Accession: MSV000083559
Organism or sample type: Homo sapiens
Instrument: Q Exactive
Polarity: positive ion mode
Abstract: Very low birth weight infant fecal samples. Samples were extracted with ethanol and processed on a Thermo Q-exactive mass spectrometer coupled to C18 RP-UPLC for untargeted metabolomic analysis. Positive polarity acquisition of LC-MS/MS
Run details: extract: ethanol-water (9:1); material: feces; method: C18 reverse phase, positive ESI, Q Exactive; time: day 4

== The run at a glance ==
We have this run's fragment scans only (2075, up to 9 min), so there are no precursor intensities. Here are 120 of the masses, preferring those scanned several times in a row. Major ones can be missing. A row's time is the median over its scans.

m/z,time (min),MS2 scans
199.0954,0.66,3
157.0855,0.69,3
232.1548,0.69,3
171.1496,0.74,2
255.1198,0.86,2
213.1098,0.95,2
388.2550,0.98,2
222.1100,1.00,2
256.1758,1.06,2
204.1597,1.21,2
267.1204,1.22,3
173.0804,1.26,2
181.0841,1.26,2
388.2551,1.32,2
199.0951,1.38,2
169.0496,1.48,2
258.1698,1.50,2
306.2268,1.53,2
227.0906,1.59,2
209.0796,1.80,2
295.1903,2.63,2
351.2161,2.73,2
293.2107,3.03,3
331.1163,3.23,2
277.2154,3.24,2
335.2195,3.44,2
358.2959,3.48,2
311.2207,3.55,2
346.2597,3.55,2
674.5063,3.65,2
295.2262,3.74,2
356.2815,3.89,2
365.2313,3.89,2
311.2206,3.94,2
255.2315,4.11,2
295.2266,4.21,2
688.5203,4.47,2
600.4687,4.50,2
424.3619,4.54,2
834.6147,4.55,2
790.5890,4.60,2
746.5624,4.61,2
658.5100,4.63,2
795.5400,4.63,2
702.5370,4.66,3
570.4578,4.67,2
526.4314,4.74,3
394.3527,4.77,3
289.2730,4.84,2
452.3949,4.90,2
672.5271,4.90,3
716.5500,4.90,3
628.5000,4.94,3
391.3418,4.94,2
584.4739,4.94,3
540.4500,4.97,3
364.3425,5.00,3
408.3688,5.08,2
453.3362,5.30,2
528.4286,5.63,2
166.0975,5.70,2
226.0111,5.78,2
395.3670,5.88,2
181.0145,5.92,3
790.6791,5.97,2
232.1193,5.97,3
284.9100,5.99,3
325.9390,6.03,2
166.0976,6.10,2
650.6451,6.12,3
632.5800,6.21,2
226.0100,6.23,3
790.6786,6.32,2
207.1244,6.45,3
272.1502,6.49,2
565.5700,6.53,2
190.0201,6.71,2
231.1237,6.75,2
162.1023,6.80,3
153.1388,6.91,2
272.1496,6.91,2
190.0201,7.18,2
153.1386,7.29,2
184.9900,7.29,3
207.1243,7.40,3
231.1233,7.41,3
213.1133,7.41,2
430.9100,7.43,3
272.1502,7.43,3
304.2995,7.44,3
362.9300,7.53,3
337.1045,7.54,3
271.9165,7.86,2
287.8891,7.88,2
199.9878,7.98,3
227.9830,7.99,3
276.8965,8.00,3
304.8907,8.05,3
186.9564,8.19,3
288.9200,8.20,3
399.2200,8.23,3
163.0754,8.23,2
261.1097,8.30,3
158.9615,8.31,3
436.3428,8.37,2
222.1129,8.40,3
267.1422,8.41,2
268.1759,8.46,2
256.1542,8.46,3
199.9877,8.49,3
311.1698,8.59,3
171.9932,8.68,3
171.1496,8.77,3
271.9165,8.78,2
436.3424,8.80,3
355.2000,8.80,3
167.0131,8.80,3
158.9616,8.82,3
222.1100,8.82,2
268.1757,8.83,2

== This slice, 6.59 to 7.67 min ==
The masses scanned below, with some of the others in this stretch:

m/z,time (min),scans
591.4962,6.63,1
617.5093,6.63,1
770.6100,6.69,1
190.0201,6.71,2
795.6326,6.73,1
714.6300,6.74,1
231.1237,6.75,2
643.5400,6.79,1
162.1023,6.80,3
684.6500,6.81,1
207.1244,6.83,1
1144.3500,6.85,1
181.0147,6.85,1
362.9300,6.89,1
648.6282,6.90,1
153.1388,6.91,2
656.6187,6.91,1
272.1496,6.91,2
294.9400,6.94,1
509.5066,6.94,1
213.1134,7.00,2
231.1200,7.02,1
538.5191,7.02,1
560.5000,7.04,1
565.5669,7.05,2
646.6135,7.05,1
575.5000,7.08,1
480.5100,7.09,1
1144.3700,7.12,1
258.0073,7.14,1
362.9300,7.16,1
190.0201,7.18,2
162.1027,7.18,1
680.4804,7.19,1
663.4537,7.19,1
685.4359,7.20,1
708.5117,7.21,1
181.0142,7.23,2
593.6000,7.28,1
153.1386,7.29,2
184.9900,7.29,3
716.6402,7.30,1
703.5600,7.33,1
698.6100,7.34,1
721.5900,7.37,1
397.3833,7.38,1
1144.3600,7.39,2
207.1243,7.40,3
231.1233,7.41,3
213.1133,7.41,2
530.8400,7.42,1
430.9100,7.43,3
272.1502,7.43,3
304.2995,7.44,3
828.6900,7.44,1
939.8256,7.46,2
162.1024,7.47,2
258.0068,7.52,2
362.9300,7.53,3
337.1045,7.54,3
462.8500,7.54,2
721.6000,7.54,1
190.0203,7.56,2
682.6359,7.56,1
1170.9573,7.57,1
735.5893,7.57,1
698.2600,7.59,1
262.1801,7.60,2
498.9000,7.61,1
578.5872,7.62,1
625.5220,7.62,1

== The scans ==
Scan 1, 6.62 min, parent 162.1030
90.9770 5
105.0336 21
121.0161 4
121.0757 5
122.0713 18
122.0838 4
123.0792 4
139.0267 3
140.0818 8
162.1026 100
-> Likely formula C9H11N3 ([M+H]+, ion C9H12N3+).

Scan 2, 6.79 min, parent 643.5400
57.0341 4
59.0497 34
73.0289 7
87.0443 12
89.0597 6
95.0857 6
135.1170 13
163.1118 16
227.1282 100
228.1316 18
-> Fragments with one fitting formula: 135.1170 C10H15+, 95.0857 C7H11+, 89.0597 C4H9O2+, 87.0443 C4H7O2+, 73.0289 C3H5O2+, 59.0497 C3H7O+.

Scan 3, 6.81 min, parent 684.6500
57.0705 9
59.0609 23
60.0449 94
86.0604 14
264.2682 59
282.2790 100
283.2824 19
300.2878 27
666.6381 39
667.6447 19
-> Composition C42H86NO5+; not identified further. Estimated probability 1.00.
Assigned peaks: m/z 57.0705 C4H9+; m/z 60.0449 C2H6NO+; m/z 86.0604 C4H8NO+; m/z 264.2682 C18H34N+; m/z 282.2790 C18H36NO+; m/z 666.6381 C42H84NO4+

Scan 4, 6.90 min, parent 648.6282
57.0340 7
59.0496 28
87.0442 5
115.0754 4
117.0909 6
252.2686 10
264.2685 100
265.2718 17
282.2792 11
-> Level 3: Cer 18:1;O2/24:1 | C42H81NO3 | [M+H]+.
Assigned peaks: m/z 57.0340 C3H5O+; m/z 59.0496 C3H7O+; m/z 87.0442 C4H7O2+; m/z 115.0754 C6H11O2+; m/z 117.0909 C6H13O2+; m/z 252.2686 C17H34N+; m/z 264.2685 C18H34N+; m/z 282.2792 C18H36NO+

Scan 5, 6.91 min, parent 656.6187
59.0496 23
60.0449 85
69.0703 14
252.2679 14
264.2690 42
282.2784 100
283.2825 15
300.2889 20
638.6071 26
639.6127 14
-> Composition C40H82NO5+; not identified further. Estimated probability 1.00. Likely class: Sphingolipids.
Assigned peaks: m/z 59.0496 C3H7O+; m/z 60.0449 C2H6NO+; m/z 69.0703 C5H9+; m/z 252.2679 C17H34N+; m/z 264.2690 C18H34N+; m/z 282.2784 C18H36NO+; m/z 300.2889 C18H38NO2+; m/z 638.6071 C40H80NO4+

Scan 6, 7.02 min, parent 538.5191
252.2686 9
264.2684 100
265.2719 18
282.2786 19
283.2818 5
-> [M+H]+ of Cer 18:1;O2/16:0, C34H67NO3 (rule-based lipid annotation).
Assigned peaks: m/z 252.2686 C17H34N+; m/z 264.2684 C18H34N+; m/z 282.2786 C18H36NO+

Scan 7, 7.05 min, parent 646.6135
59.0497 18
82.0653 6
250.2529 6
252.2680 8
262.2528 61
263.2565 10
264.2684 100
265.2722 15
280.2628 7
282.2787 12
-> [M+H]+ of Cer 42:3;O2, C42H79NO3 (rule-based lipid annotation). Sum composition; the individual chains are not resolved.
Assigned peaks: m/z 59.0497 C3H7O+; m/z 82.0653 C5H8N+; m/z 250.2529 C17H32N+; m/z 252.2680 C17H34N+; m/z 262.2528 C18H32N+; m/z 264.2684 C18H34N+; m/z 280.2628 C18H34NO+; m/z 282.2787 C18H36NO+

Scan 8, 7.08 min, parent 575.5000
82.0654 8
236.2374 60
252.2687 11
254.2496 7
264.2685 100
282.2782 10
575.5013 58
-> Fragments with one fitting formula: 82.0654 C5H8N+. Candidate ion formulas, none certain: C32H67N2O6+, score 0.40.

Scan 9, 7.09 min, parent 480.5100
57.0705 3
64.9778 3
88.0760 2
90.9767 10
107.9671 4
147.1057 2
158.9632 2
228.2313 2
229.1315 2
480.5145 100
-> Reads as inorganic or metal-containing ion. Estimated probability 0.80.

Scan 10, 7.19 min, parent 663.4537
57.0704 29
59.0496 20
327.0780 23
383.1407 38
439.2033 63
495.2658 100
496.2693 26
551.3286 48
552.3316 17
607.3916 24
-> Formula C42H63O4P, ion [M+H]+. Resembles Tris(2,4-di-tert-butylphenyl)phosphate (CC(C)(C)c1ccc(OP(=O)(Oc2ccc(C(C)(C)C)cc2C(C)(C)C)Oc2ccc(C(C)(C)C)cc2C(C)(C)C)c(C(C)(C)C)c1) but not peak for peak; possibly an isomer. Belongs to Organic acids and derivatives / Organic phosphoric acids and derivatives.
Assigned peaks: m/z 327.0780 C18H16O4P+; m/z 383.1407 C22H24O4P+; m/z 439.2033 C26H32O4P+; m/z 495.2658 C30H40O4P+; m/z 551.3286 C34H48O4P+; m/z 607.3916 C38H56O4P+

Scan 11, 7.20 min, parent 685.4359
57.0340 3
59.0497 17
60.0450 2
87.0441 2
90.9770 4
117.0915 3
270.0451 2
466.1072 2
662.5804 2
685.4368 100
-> Comes out with scan 10, and the two masses fit one molecule, C42H63O4P, as [M+H]+ there and [M+Na]+ here. Likely Tris(2,4-di-tert-butylphenyl)phosphate, CC(C)(C)c1ccc(OP(=O)(Oc2ccc(C(C)(C)C)cc2C(C)(C)C)Oc2ccc(C(C)(C)C)cc2C(C)(C)C)c(C(C)(C)C)c1 (C42H63O4P, [M+Na]+). Estimated probability 0.80. Likely class: Organic phosphoric acids and derivatives. Another ion of the same compound would help confirm this.
Assigned peaks: m/z 57.0340 C3H5O+; m/z 59.0497 C3H7O+; m/z 685.4368 C42H63NaO4P+ precursor

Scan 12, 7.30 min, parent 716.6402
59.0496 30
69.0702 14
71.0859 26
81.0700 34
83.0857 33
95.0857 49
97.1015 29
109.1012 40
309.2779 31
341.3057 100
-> Likely formula C42H82O7 ([M+NH4]+, ion C42H86NO7+). Estimated probability 0.96. Likely class: Glycerolipids.
Assigned peaks: m/z 59.0496 C3H7O+; m/z 69.0702 C5H9+; m/z 71.0859 C5H11+; m/z 81.0700 C6H9+; m/z 83.0857 C6H11+; m/z 95.0857 C7H11+; m/z 97.1015 C7H13+; m/z 109.1012 C8H13+; m/z 309.2779 C20H37O2+; m/z 341.3057 C21H41O3+
Chance of each structure for C42H82O7 [M+NH4]+: CCCCCCCCCCCCCCCCCC(=O)OCC(COCC(O)CO)OC(=O)CCCCCCCCCCCCCCCCC: 16%; CCCCCCCCCCCCCCCCCC(=O)OCC(COC(=O)CCCCCCCCCCCCCCCCC)OCC(O)CO (in silico): 6%; CCCCCCCCCCCCCCCCCC(=O)OCC(O)COCC(CO)OC(=O)CCCCCCCCCCCCCCCCC: 5%; CC(C)CCCCCCCCCCCCCCC(=O)OCC(O)COCC(O)COC(=O)CCCCCCCCCCCCCCC(C)C: 5%; CCCCCCCCCCCCCCCCCC(=O)OCC(O)COCC(O)COC(=O)CCCCCCCCCCCCCCCCC: 4%; other: 64%

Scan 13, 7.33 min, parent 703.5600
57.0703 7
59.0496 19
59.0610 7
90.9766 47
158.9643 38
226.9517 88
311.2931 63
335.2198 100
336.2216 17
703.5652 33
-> Fragments with one fitting formula: 59.0610 C2H7N2+, 59.0496 C3H7O+, 57.0703 C4H9+.

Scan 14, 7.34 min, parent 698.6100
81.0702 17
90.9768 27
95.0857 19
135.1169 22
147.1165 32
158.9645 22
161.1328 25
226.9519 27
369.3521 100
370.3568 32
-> Best ion formula, uncertain: C45H80NO4+. Estimated probability 0.58.
Assigned peaks: m/z 81.0702 C6H9+; m/z 95.0857 C7H11+; m/z 135.1169 C10H15+; m/z 147.1165 C11H15+; m/z 161.1328 C12H17+; m/z 369.3521 C27H45+

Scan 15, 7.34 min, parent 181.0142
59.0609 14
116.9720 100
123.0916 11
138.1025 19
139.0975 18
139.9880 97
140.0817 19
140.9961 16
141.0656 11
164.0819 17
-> Reads as nickel adduct ion (NiC6H9N3+). Estimated probability 0.54.

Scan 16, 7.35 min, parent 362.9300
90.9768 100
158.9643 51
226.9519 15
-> Reads as salt cluster ion. Estimated probability 0.97.

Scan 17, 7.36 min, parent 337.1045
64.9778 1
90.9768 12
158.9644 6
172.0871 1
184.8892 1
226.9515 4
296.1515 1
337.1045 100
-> Composition C18H18NaO5+; not identified further. Another ion of the same compound would help confirm this.

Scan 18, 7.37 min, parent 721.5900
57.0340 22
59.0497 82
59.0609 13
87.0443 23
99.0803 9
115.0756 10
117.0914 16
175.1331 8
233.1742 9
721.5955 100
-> Comes out with scan 12, and the two masses fit one molecule, C42H82O7, as [M+NH4]+ there and [M+Na]+ here. From this scan alone: Fragments with one fitting formula: 87.0443 C4H7O2+, 59.0609 C2H7N2+, 59.0497 C3H7O+, 57.0340 C3H5O+. Candidate ion formulas, none certain: C39H81N2O9+, score 0.15.

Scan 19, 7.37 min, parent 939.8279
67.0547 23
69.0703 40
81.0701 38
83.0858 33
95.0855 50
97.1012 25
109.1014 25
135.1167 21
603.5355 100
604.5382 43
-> Fragments with one fitting formula: 135.1167 C10H15+, 109.1014 C8H13+, 97.1012 C7H13+, 95.0855 C7H11+, 83.0858 C6H11+, 81.0701 C6H9+, 69.0703 C5H9+, 67.0547 C5H7+.

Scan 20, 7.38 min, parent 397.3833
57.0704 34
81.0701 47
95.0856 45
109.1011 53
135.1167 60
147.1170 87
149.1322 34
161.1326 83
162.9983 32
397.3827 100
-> Composition C29H49+; not identified further. Estimated probability 0.99. Likely class: Steroids and steroid derivatives.
Assigned peaks: m/z 57.0704 C4H9+; m/z 81.0701 C6H9+; m/z 95.0856 C7H11+; m/z 109.1011 C8H13+; m/z 135.1167 C10H15+; m/z 147.1170 C11H15+; m/z 149.1322 C11H17+; m/z 161.1326 C12H17+; m/z 397.3827 C29H49+ precursor
Chance of each structure for C29H52O2 [M+H-2H2O]+: CCC(CCC(C)C1CCC2C3CCC4CC(O)CCC4(C)C3CC(O)C12C)C(C)C: 6%; Stigmastane-3,6-diol, CCC(CCC(C)C1CCC2C3CC(O)C4CC(O)CCC4(C)C3CCC12C)C(C)C: 5%; other: 89%

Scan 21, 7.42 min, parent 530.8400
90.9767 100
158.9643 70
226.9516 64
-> Reads as salt cluster ion (C5H9O12Cl2Na7K+). Estimated probability 0.85.

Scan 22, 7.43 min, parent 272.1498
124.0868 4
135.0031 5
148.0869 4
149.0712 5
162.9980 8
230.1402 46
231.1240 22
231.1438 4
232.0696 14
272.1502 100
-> Best ion formula, uncertain: C14H18N5O+. Another ion of the same compound would help confirm this. Estimated probability 0.68.
Assigned peaks: m/z 124.0868 C6H10N3+; m/z 148.0869 C8H10N3+; m/z 149.0712 C8H9N2O+; m/z 230.1402 C12H16N5+; m/z 231.1240 C12H15N4O+; m/z 272.1502 C14H18N5O+ precursor

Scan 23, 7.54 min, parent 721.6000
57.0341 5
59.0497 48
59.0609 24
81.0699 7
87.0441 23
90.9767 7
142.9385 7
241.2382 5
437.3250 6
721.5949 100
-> Fragments with one fitting formula: 87.0441 C4H7O2+, 81.0699 C6H9+, 59.0609 C2H7N2+, 59.0497 C3H7O+, 57.0341 C3H5O+.

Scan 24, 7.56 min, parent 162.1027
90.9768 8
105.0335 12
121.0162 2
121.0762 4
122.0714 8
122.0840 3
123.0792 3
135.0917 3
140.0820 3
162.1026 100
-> Likely formula C9H11N3 ([M+H]+, ion C9H12N3+). Estimated probability 0.90.
Assigned peaks: m/z 121.0762 C7H9N2+; m/z 122.0714 C6H8N3+; m/z 122.0840 C7H10N2+•; m/z 123.0792 C6H9N3+•; m/z 135.0917 C8H11N2+; m/z 162.1026 C9H12N3+ precursor

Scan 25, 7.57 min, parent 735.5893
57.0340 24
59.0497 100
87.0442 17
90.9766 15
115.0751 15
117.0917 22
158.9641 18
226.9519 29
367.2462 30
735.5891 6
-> Fragments with one fitting formula: 117.0917 C6H13O2+, 87.0442 C4H7O2+, 59.0497 C3H7O+, 57.0340 C3H5O+.

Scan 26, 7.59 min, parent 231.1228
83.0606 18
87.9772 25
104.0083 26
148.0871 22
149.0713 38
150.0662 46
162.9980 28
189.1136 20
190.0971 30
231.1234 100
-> Best ion formula, uncertain: C12H15N4O+. Estimated probability 0.64.
Assigned peaks: m/z 83.0606 C4H7N2+; m/z 148.0871 C8H10N3+; m/z 149.0713 C8H9N2O+; m/z 150.0662 C7H8N3O+; m/z 189.1136 C10H13N4+; m/z 190.0971 C10H12N3O+; m/z 231.1234 C12H15N4O+ precursor

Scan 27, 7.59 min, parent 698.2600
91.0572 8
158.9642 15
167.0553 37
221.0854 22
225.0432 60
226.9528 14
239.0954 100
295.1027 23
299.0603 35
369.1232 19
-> Reads as siloxane background ion. Estimated probability 0.95.

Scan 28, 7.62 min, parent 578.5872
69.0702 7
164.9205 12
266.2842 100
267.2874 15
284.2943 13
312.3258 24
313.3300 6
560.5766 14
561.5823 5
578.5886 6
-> Composition C38H76NO2+; not identified further. Estimated probability 0.99.
Assigned peaks: m/z 69.0702 C5H9+; m/z 266.2842 C18H36N+; m/z 284.2943 C18H38NO+; m/z 312.3258 C20H42NO+; m/z 560.5766 C38H74NO+; m/z 578.5886 C38H76NO2+ precursor
Chance of each structure for C38H75NO2 [M+H]+: N-[(E,2S,3R)-3-hydroxyoctadec-4-en-2-yl]icosanamide, CCCCCCCCCCCCCC=CC(O)C(C)NC(=O)CCCCCCCCCCCCCCCCCCC: 10%; other: 90%

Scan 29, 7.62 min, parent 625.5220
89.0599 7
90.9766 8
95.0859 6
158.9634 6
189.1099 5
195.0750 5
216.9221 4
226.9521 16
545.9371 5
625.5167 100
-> Fragments with one fitting formula: 95.0859 C7H11+, 89.0599 C4H9O2+. Possible markers: 89.0599 (polyethylene glycol unit).

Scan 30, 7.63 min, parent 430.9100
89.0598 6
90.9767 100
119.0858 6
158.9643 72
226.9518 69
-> Reads as salt cluster ion. Estimated probability 0.80.

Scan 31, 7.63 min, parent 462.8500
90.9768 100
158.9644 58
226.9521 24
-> Reads as salt cluster ion (C4H8O10Cl2Na6K+). Estimated probability 0.87.

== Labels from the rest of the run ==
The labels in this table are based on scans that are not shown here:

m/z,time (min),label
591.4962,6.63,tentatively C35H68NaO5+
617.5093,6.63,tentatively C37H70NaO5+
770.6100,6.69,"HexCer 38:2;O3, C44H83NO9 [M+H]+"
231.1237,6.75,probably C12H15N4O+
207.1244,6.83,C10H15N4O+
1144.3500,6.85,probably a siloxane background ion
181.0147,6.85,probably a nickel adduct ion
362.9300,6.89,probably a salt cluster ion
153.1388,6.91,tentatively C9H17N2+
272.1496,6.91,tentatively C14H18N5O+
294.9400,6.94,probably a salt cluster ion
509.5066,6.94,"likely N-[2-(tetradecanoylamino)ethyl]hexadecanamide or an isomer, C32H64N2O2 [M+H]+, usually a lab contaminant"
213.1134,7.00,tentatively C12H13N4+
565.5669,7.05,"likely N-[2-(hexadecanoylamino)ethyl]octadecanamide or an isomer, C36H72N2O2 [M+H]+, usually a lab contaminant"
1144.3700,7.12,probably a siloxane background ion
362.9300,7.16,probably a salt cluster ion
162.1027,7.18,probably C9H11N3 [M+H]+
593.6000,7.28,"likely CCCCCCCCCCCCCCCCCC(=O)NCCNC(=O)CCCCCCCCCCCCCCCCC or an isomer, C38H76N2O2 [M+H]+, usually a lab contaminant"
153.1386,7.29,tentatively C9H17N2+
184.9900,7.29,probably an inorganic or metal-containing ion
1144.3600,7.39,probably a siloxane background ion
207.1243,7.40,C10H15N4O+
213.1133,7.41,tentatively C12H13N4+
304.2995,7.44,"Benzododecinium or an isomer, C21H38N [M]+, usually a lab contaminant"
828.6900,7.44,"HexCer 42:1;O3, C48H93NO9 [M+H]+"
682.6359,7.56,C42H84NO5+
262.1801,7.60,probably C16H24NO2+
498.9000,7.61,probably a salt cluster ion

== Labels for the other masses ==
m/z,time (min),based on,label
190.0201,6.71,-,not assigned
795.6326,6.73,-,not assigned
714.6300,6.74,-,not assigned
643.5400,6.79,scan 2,not assigned
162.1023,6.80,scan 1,probably C9H11N3 [M+H]+
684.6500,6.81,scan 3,C42H86NO5+
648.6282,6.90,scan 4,"Cer 18:1;O2/24:1, C42H81NO3 [M+H]+"
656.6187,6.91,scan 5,C40H82NO5+
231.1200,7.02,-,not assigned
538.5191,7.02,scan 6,"Cer 18:1;O2/16:0, C34H67NO3 [M+H]+"
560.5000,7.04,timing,probably [M+Na]+ of the molecule that gives 538.5191 (Cer 18:1;O2/16:0)
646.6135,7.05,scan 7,"Cer 42:3;O2, C42H79NO3 [M+H]+"
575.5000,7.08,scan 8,not assigned
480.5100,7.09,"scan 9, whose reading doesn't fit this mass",not assigned
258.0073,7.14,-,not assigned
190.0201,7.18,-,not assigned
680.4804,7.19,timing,"probably [M+NH4]+ of the molecule that gives 685.4359 (likely Tris(2,4-di-tert-butylphenyl)phosphate), usually a lab contaminant"
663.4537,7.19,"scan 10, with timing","probably [M+H]+ of the molecule that gives 685.4359 (likely Tris(2,4-di-tert-butylphenyl)phosphate), usually a lab contaminant"
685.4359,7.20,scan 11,"likely Tris(2,4-di-tert-butylphenyl)phosphate, C42H63O4P [M+Na]+, usually a lab contaminant"
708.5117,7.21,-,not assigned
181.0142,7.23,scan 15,probably a nickel adduct ion
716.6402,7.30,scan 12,probably C42H82O7 [M+NH4]+
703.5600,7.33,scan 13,not assigned
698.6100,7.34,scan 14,tentatively C45H80NO4+
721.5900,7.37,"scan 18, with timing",probably [M+Na]+ of the molecule that gives 716.6402 (C42H82O7)
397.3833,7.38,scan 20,C29H49+
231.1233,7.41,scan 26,tentatively C12H15N4O+
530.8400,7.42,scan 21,probably a salt cluster ion
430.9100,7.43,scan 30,probably a salt cluster ion
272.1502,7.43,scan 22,tentatively C14H18N5O+
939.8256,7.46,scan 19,not assigned
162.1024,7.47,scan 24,probably C9H11N3 [M+H]+
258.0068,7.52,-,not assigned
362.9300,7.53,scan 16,probably a salt cluster ion
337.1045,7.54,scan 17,probably C18H18NaO5+
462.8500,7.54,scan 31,probably a salt cluster ion
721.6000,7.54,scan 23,not assigned
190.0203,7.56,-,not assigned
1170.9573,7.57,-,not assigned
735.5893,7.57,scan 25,not assigned
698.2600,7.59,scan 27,probably a siloxane background ion
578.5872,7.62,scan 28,C38H76NO2+
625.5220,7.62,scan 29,not assigned

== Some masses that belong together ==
- At 7.02 min, 2 masses probably come from one molecule, Cer 18:1;O2/16:0 (C34H67NO3): 538.5191 [M+H]+ and 560.5000 [M+Na]+.
- At 7.20 min, 3 masses probably come from one molecule, likely Tris(2,4-di-tert-butylphenyl)phosphate (C42H63O4P), usually a lab contaminant: 685.4359 [M+Na]+, 663.4537 [M+H]+ and 680.4804 [M+NH4]+.
- At 7.30 min, 2 masses probably come from one molecule, C42H82O7: 716.6402 [M+NH4]+ and 721.5900 [M+Na]+.